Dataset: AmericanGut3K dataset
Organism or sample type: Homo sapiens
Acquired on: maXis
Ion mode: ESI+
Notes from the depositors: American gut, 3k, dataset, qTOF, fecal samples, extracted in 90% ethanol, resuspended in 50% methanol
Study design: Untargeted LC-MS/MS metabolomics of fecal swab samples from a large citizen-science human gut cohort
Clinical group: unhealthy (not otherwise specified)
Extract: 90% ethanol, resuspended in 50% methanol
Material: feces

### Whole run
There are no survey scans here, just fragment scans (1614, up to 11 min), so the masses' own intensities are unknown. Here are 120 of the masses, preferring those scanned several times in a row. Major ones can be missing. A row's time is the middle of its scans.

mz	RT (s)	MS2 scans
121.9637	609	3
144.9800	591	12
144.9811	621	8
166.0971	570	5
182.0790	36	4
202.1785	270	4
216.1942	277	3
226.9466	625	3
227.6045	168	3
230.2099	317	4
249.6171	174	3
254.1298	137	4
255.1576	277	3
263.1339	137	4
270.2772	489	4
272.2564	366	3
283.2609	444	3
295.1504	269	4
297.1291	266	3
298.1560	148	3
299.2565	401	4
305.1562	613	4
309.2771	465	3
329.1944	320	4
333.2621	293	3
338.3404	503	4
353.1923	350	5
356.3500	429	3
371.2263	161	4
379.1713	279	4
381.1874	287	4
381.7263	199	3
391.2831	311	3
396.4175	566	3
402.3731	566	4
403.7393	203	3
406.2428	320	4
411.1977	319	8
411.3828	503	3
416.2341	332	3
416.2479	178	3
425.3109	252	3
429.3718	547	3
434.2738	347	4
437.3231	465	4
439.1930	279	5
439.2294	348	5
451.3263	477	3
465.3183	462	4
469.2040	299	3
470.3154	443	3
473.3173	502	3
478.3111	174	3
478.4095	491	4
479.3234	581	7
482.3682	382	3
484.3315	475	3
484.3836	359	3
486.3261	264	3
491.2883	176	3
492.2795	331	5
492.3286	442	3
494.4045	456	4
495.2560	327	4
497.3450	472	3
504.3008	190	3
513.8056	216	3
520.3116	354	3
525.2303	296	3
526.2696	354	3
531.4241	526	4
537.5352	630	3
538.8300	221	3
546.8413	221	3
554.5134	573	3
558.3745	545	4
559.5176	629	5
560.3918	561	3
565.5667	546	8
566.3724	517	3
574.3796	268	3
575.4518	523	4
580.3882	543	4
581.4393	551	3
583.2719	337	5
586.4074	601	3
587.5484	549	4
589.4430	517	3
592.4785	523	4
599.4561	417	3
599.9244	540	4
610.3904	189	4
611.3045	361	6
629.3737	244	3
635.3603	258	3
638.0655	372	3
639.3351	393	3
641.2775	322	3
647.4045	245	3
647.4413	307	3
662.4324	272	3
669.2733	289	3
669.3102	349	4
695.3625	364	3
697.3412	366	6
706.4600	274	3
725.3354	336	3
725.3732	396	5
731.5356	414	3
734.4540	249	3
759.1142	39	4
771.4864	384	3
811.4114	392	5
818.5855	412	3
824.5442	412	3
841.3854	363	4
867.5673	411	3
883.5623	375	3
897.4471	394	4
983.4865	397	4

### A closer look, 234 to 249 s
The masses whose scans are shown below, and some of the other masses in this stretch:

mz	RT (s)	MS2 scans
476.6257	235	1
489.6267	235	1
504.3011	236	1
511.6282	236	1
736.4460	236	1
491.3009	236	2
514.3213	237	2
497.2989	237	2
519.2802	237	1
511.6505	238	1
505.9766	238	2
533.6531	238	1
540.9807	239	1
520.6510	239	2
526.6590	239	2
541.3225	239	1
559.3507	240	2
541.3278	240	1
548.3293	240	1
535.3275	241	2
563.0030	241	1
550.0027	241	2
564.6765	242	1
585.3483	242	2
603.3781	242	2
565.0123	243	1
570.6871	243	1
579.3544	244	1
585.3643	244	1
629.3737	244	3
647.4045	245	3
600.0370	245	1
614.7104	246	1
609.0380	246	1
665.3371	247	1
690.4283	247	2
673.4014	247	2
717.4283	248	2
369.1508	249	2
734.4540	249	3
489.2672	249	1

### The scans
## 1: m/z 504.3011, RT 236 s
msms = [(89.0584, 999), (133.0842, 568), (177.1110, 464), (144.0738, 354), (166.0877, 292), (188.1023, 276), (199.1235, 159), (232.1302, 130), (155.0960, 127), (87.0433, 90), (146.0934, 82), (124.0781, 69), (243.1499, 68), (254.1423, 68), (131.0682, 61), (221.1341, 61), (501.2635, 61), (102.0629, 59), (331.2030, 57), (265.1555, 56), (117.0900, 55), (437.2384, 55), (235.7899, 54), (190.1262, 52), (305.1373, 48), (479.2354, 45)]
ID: Best ion formula, uncertain: C21H46NO12+. This scan alone may not settle the call.

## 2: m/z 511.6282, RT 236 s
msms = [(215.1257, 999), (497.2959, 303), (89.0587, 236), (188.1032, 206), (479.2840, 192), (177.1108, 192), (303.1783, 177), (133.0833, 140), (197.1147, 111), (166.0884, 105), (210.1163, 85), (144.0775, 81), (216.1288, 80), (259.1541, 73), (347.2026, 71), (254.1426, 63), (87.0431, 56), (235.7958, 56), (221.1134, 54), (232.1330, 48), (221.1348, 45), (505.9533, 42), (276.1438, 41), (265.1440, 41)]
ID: Fragments with one fitting formula: 89.0587 C4H9O2+, 87.0431 C4H7O2+. Possible markers: 89.0587 (polyethylene glycol unit). No formula scored well. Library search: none.

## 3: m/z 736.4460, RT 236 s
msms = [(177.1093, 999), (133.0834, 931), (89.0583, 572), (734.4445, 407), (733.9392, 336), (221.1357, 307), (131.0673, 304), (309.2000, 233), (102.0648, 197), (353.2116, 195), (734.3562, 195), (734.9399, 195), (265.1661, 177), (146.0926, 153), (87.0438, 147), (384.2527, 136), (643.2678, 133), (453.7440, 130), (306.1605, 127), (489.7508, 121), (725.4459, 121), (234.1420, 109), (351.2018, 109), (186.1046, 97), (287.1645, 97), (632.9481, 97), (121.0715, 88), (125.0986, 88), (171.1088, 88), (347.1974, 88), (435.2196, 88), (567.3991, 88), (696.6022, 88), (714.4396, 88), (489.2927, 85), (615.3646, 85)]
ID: Best ion formula, uncertain: C36H66NO14+. This scan alone may not settle the call. Some main peaks are unassigned, so the spectrum may be mixed.

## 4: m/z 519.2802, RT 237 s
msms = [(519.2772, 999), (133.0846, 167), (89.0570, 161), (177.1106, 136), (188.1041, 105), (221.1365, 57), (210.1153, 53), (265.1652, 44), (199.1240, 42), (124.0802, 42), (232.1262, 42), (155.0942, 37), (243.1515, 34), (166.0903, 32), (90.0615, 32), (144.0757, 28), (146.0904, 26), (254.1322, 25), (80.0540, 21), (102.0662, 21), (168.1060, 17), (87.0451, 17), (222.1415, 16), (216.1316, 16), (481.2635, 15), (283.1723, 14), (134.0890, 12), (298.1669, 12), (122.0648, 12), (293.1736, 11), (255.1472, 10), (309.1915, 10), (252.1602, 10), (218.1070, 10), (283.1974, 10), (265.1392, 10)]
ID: Best ion formula, uncertain: C25H43O11+. This scan alone may not settle the call.

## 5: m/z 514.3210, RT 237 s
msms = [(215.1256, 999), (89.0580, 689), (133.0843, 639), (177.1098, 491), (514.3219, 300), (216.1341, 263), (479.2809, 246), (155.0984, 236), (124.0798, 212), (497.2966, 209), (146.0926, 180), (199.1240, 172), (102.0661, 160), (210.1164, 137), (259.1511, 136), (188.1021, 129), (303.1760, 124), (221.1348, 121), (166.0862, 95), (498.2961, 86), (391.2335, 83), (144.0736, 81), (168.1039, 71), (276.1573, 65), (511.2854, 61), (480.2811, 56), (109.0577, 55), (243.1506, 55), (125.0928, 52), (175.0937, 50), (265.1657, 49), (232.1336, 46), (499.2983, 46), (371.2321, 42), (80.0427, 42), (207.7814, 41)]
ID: Best ion formula, uncertain: C23H48NO11+. This scan alone may not settle the call. Some main peaks are unassigned, so the spectrum may be mixed.

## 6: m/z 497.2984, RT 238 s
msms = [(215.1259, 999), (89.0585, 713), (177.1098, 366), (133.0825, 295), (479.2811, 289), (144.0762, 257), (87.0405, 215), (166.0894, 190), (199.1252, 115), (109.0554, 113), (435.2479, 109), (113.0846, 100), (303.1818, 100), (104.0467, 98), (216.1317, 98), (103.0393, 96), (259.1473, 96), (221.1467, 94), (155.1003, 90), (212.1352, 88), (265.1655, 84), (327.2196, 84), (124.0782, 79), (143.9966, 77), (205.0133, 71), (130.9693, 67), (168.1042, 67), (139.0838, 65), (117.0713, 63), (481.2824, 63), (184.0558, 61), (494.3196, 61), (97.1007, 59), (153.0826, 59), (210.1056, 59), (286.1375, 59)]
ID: Best ion formula, uncertain: C23H45O11+. This scan alone may not settle the call. Estimated probability 0.67.
Ranked candidates for C23H44O11 [M+H]+: O=C(O)CCCCCCCC(=O)OCCOCCOCCOCCOCCOCCOCCO (in silico) (0.11); none of these (0.89)
Assigned peaks: m/z 479.2811 C23H43O10+ (H2O lost); m/z 265.1655 C12H25O6+; m/z 259.1473 C20H19+; m/z 215.1259 C11H19O4+; m/z 103.0393 C4H7O3+; m/z 97.1007 C7H13+; m/z 89.0585 C4H9O2+

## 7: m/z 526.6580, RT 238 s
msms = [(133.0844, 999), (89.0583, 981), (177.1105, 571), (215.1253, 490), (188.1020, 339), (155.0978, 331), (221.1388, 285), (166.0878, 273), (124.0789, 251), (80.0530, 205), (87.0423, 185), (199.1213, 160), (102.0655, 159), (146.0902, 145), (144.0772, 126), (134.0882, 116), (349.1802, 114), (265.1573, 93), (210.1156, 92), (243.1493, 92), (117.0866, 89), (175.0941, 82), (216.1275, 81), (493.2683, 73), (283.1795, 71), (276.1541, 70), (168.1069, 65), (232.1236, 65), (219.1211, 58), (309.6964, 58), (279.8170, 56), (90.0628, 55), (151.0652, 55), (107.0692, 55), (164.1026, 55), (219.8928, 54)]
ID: Fragments with one fitting formula: 107.0692 C4H11O3+, 102.0655 C3H8N3O+. No formula scored well. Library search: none.

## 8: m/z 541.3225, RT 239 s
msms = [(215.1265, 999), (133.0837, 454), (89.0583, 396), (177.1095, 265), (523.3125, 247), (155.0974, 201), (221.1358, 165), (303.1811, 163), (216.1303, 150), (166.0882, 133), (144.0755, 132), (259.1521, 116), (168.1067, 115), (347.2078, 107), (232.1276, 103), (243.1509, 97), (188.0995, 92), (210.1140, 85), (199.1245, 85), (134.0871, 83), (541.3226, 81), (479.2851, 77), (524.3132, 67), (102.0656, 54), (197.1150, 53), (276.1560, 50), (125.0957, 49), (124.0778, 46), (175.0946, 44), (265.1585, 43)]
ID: The ion is C25H49O12+. This scan alone may not settle the call.

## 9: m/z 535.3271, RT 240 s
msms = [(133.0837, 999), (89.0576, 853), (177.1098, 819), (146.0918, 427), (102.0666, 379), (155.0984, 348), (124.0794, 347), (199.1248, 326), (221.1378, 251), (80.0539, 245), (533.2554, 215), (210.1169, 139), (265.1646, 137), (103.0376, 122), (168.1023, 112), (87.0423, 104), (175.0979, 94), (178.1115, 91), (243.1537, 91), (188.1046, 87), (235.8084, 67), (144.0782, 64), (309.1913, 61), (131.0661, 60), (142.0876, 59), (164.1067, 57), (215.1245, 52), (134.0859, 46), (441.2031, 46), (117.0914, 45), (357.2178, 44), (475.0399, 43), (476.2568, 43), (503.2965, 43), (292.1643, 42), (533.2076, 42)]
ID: Best ion formula, uncertain: C30H47O8+. This scan alone may not settle the call. Some main peaks are unassigned, so the spectrum may be mixed.

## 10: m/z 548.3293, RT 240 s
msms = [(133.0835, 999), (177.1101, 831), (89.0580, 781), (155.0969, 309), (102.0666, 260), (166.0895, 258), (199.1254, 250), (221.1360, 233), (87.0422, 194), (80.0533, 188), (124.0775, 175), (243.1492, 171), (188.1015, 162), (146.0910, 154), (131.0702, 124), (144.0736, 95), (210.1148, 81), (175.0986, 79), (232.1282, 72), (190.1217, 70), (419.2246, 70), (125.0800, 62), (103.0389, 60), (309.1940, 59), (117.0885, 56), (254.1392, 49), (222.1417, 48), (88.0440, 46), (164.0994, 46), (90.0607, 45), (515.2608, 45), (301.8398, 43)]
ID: Best ion formula, uncertain: C23H50NO13+. This scan alone may not settle the call. Some main peaks are unassigned, so the spectrum may be mixed.

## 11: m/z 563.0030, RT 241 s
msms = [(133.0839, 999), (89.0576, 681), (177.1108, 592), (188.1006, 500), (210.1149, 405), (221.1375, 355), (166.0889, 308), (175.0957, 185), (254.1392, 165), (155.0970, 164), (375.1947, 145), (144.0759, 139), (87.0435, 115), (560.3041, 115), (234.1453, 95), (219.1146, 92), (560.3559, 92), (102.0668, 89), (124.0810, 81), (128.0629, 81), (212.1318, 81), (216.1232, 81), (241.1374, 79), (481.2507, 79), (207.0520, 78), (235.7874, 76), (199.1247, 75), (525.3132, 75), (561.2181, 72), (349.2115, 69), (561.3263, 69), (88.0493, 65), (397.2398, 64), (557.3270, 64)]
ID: Fragments with one fitting formula: 144.0759 C5H10N3O2+, 87.0435 C4H7O2+. No formula scored well. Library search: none.

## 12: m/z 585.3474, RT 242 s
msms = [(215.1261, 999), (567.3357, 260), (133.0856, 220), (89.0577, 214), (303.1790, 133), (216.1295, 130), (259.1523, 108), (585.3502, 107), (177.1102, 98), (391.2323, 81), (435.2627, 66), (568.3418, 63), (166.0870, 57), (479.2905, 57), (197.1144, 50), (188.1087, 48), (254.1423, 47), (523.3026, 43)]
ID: Tentatively C#CCOCCOCCOCCOCCOCCOCCOCCOCCOCCOCCOCCOCCO (C27H52O13, [M+H]+). This scan alone may not settle the call. Estimated probability 0.62.
Ranked candidates for C27H52O13 [M+H]+: C#CCOCCOCCOCCOCCOCCOCCOCCOCCOCCOCCOCCOCCO (0.62); none of these (0.38)
Assigned peaks: m/z 585.3502 precursor; m/z 567.3357 C27H51O12+ (H2O lost); m/z 391.2323 C19H35O8+ (C8H18O5 lost); m/z 303.1790 C15H27O6+; m/z 259.1523 C13H23O5+; m/z 215.1261 C11H19O4+

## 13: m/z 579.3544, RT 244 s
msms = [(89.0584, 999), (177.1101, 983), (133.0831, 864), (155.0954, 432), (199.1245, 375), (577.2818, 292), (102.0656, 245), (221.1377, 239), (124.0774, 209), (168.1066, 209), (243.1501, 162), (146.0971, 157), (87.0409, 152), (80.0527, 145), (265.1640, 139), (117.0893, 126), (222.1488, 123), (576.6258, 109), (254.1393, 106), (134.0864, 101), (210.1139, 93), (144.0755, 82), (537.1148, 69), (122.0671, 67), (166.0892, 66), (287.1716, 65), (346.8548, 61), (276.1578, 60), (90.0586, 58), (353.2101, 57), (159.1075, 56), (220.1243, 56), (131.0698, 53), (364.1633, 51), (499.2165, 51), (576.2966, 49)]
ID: Best ion formula, uncertain: C32H51O9+. This scan alone may not settle the call. Some main peaks are unassigned, so the spectrum may be mixed.

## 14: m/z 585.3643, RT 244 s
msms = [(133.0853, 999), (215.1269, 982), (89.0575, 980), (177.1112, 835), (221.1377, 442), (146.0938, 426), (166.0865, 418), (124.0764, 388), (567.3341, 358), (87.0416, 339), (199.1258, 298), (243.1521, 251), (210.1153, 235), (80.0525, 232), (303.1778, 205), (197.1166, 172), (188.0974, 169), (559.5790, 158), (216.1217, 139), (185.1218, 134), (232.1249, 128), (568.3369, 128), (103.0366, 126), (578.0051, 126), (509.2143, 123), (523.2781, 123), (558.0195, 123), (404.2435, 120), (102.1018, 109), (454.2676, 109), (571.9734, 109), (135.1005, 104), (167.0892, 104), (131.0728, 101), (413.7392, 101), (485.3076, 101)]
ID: Fragments with one fitting formula: 135.1005 C6H15O3+, 124.0764 C7H10NO+, 102.1018 C4H12N3+. No formula scored well. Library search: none.

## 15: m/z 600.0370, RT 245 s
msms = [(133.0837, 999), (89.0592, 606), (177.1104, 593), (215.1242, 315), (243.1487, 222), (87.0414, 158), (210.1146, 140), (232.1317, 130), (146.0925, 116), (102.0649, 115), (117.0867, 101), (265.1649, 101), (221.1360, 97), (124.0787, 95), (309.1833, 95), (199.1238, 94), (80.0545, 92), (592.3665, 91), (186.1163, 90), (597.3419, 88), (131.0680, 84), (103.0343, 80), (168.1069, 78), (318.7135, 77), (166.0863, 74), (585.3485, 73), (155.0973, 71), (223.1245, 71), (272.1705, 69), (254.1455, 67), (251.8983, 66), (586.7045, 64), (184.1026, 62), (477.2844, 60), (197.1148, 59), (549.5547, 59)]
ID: Fragments with one fitting formula: 102.0649 C3H8N3O+, 89.0592 C4H9O2+. Possible markers: 89.0592 (polyethylene glycol unit). No formula scored well. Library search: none.

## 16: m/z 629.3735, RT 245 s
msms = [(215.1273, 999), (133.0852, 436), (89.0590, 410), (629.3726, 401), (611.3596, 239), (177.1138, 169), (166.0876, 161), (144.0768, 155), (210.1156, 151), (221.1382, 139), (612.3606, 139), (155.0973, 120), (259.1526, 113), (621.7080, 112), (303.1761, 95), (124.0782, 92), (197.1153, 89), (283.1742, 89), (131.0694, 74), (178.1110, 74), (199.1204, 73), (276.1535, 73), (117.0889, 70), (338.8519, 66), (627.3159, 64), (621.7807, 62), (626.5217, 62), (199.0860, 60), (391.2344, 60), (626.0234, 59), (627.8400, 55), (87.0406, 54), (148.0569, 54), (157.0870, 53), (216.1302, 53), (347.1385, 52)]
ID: C29H57O14+; most likely C29H56O14 as [M+H]+. No structure assigned. Estimated probability 0.74.
Ranked candidates for C29H56O14 [M+H]+: O=C(O)CCCCCCCC(=O)OCCOCCOCCOCCOCCOCCOCCOCCOCCOCCO (in silico) (0.09); C#CCOCCOCCOCCOCCOCCOCCOCCOCCOCCOCCOCCOCCOCCO (0.04); none of these (0.87)
Assigned peaks: m/z 629.3726 precursor; m/z 611.3596 C29H55O13+ (H2O lost); m/z 283.1742 C12H27O7+; m/z 259.1526 C13H23O5+; m/z 221.1382 C10H21O5+; m/z 215.1273 C11H19O4+; m/z 131.0694 C6H11O3+; m/z 89.0590 C4H9O2+

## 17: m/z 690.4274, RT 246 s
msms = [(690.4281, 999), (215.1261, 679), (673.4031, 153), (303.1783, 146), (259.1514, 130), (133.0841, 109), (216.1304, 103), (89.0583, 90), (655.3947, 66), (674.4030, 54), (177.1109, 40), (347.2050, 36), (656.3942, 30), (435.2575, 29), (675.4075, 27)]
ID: Best ion formula, uncertain: C31H64NO15+. Another ion of the same compound would help confirm this. Estimated probability 0.78.
Assigned peaks: m/z 690.4281 precursor; m/z 673.4031 C31H61O15+ (NH3 lost); m/z 347.2050 C17H31O7+; m/z 303.1783 C15H27O6+; m/z 215.1261 C11H19O4+

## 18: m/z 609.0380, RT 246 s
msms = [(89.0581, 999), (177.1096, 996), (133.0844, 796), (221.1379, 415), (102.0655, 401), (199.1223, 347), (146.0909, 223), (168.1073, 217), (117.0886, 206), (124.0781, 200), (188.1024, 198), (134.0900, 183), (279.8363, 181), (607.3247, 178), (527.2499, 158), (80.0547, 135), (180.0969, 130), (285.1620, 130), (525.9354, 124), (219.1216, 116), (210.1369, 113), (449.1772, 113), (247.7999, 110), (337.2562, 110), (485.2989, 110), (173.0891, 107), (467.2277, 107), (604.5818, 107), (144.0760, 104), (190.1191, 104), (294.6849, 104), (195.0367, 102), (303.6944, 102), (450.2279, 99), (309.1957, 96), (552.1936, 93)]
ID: Fragments with one fitting formula: 144.0760 C5H10N3O2+, 102.0655 C3H8N3O+. No formula scored well. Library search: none.

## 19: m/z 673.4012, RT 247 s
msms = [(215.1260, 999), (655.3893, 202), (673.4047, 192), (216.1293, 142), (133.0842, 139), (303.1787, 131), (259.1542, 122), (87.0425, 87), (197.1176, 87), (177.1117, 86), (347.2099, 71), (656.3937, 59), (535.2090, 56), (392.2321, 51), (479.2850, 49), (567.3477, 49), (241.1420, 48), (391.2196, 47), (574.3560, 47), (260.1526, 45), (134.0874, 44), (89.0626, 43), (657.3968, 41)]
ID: C31H61O15+; most likely C31H60O15 as [M+H]+. No structure assigned. Estimated probability 0.94.
Ranked candidates for C31H60O15 [M+H]+: O=C(O)CCCCCCCC(=O)OCCOCCOCCOCCOCCOCCOCCOCCOCCOCCOCCO (in silico) (0.22); none of these (0.78)
Assigned peaks: m/z 673.4047 precursor; m/z 655.3893 C31H59O14+ (H2O lost); m/z 479.2850 C23H43O10+ (C8H18O5 lost); m/z 303.1787 C15H27O6+; m/z 259.1542 C13H23O5+; m/z 241.1420 C13H21O4+; m/z 215.1260 C11H19O4+; m/z 197.1176 C11H17O3+

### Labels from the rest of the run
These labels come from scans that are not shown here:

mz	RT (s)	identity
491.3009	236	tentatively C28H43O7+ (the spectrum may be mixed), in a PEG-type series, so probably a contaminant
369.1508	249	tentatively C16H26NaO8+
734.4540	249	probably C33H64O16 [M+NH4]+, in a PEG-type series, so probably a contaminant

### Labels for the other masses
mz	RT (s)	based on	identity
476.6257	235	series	likely a PEG-type polymer or detergent, one of a series with steps of C2H4O
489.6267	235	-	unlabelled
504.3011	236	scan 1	tentatively C21H46NO12+
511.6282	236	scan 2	unlabelled
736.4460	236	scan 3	tentatively C36H66NO14+ (the spectrum may be mixed)
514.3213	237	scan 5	tentatively C23H48NO11+ (the spectrum may be mixed)
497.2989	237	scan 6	tentatively C23H45O11+, in a PEG-type series, so probably a contaminant
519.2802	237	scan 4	tentatively C25H43O11+
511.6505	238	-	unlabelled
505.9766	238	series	likely a PEG-type polymer or detergent, one of a series with steps of C2H4O
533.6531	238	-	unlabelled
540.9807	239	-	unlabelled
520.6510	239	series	likely a PEG-type polymer or detergent, one of a series with steps of C2H4O
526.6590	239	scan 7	unlabelled
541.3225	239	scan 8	probably C25H49O12+, in a PEG-type series, so probably a contaminant
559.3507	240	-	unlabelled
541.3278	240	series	likely a PEG-type polymer or detergent, one of a series with steps of C2H4O
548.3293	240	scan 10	tentatively C23H50NO13+ (the spectrum may be mixed)
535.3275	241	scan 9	tentatively C30H47O8+ (the spectrum may be mixed), in a PEG-type series, so probably a contaminant
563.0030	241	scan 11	unlabelled
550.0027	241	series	likely a PEG-type polymer or detergent, one of a series with steps of C2H4O
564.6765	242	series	likely a PEG-type polymer or detergent, one of a series with steps of C2H4O
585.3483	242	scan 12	tentatively C#CCOCCOCCOCCOCCOCCOCCOCCOCCOCCOCCOCCOCCO, C27H52O13 [M+H]+, usually a lab contaminant
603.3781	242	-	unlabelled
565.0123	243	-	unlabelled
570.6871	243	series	likely a PEG-type polymer or detergent, one of a series with steps of C2H4O
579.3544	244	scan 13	tentatively C32H51O9+ (the spectrum may be mixed), in a PEG-type series, so probably a contaminant
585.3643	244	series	likely a PEG-type polymer or detergent, one of a series with steps of C2H4O
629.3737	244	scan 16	probably C29H56O14 [M+H]+, in a PEG-type series, so probably a contaminant
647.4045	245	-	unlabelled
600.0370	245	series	likely a PEG-type polymer or detergent, one of a series with steps of C2H4O
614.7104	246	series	likely a PEG-type polymer or detergent, one of a series with steps of C2H4O
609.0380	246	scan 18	unlabelled
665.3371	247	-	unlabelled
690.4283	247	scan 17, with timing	probably [M+NH4]+ of the molecule that gives 673.4014 (C31H60O15), in a PEG-type series, so probably a contaminant
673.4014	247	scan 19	probably C31H60O15 [M+H]+, in a PEG-type series, so probably a contaminant
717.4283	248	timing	probably [M+H]+ of the molecule that gives 734.4540 (C33H64O16), in a PEG-type series, so probably a contaminant
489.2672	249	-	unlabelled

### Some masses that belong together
- At 247 s, 2 masses probably come from one molecule, C31H60O15, in a PEG-type series, so probably a contaminant: 673.4014 [M+H]+ and 690.4283 [M+NH4]+.
- At 249 s, 2 masses probably come from one molecule, C33H64O16, in a PEG-type series, so probably a contaminant: 734.4540 [M+NH4]+ and 717.4283 [M+H]+.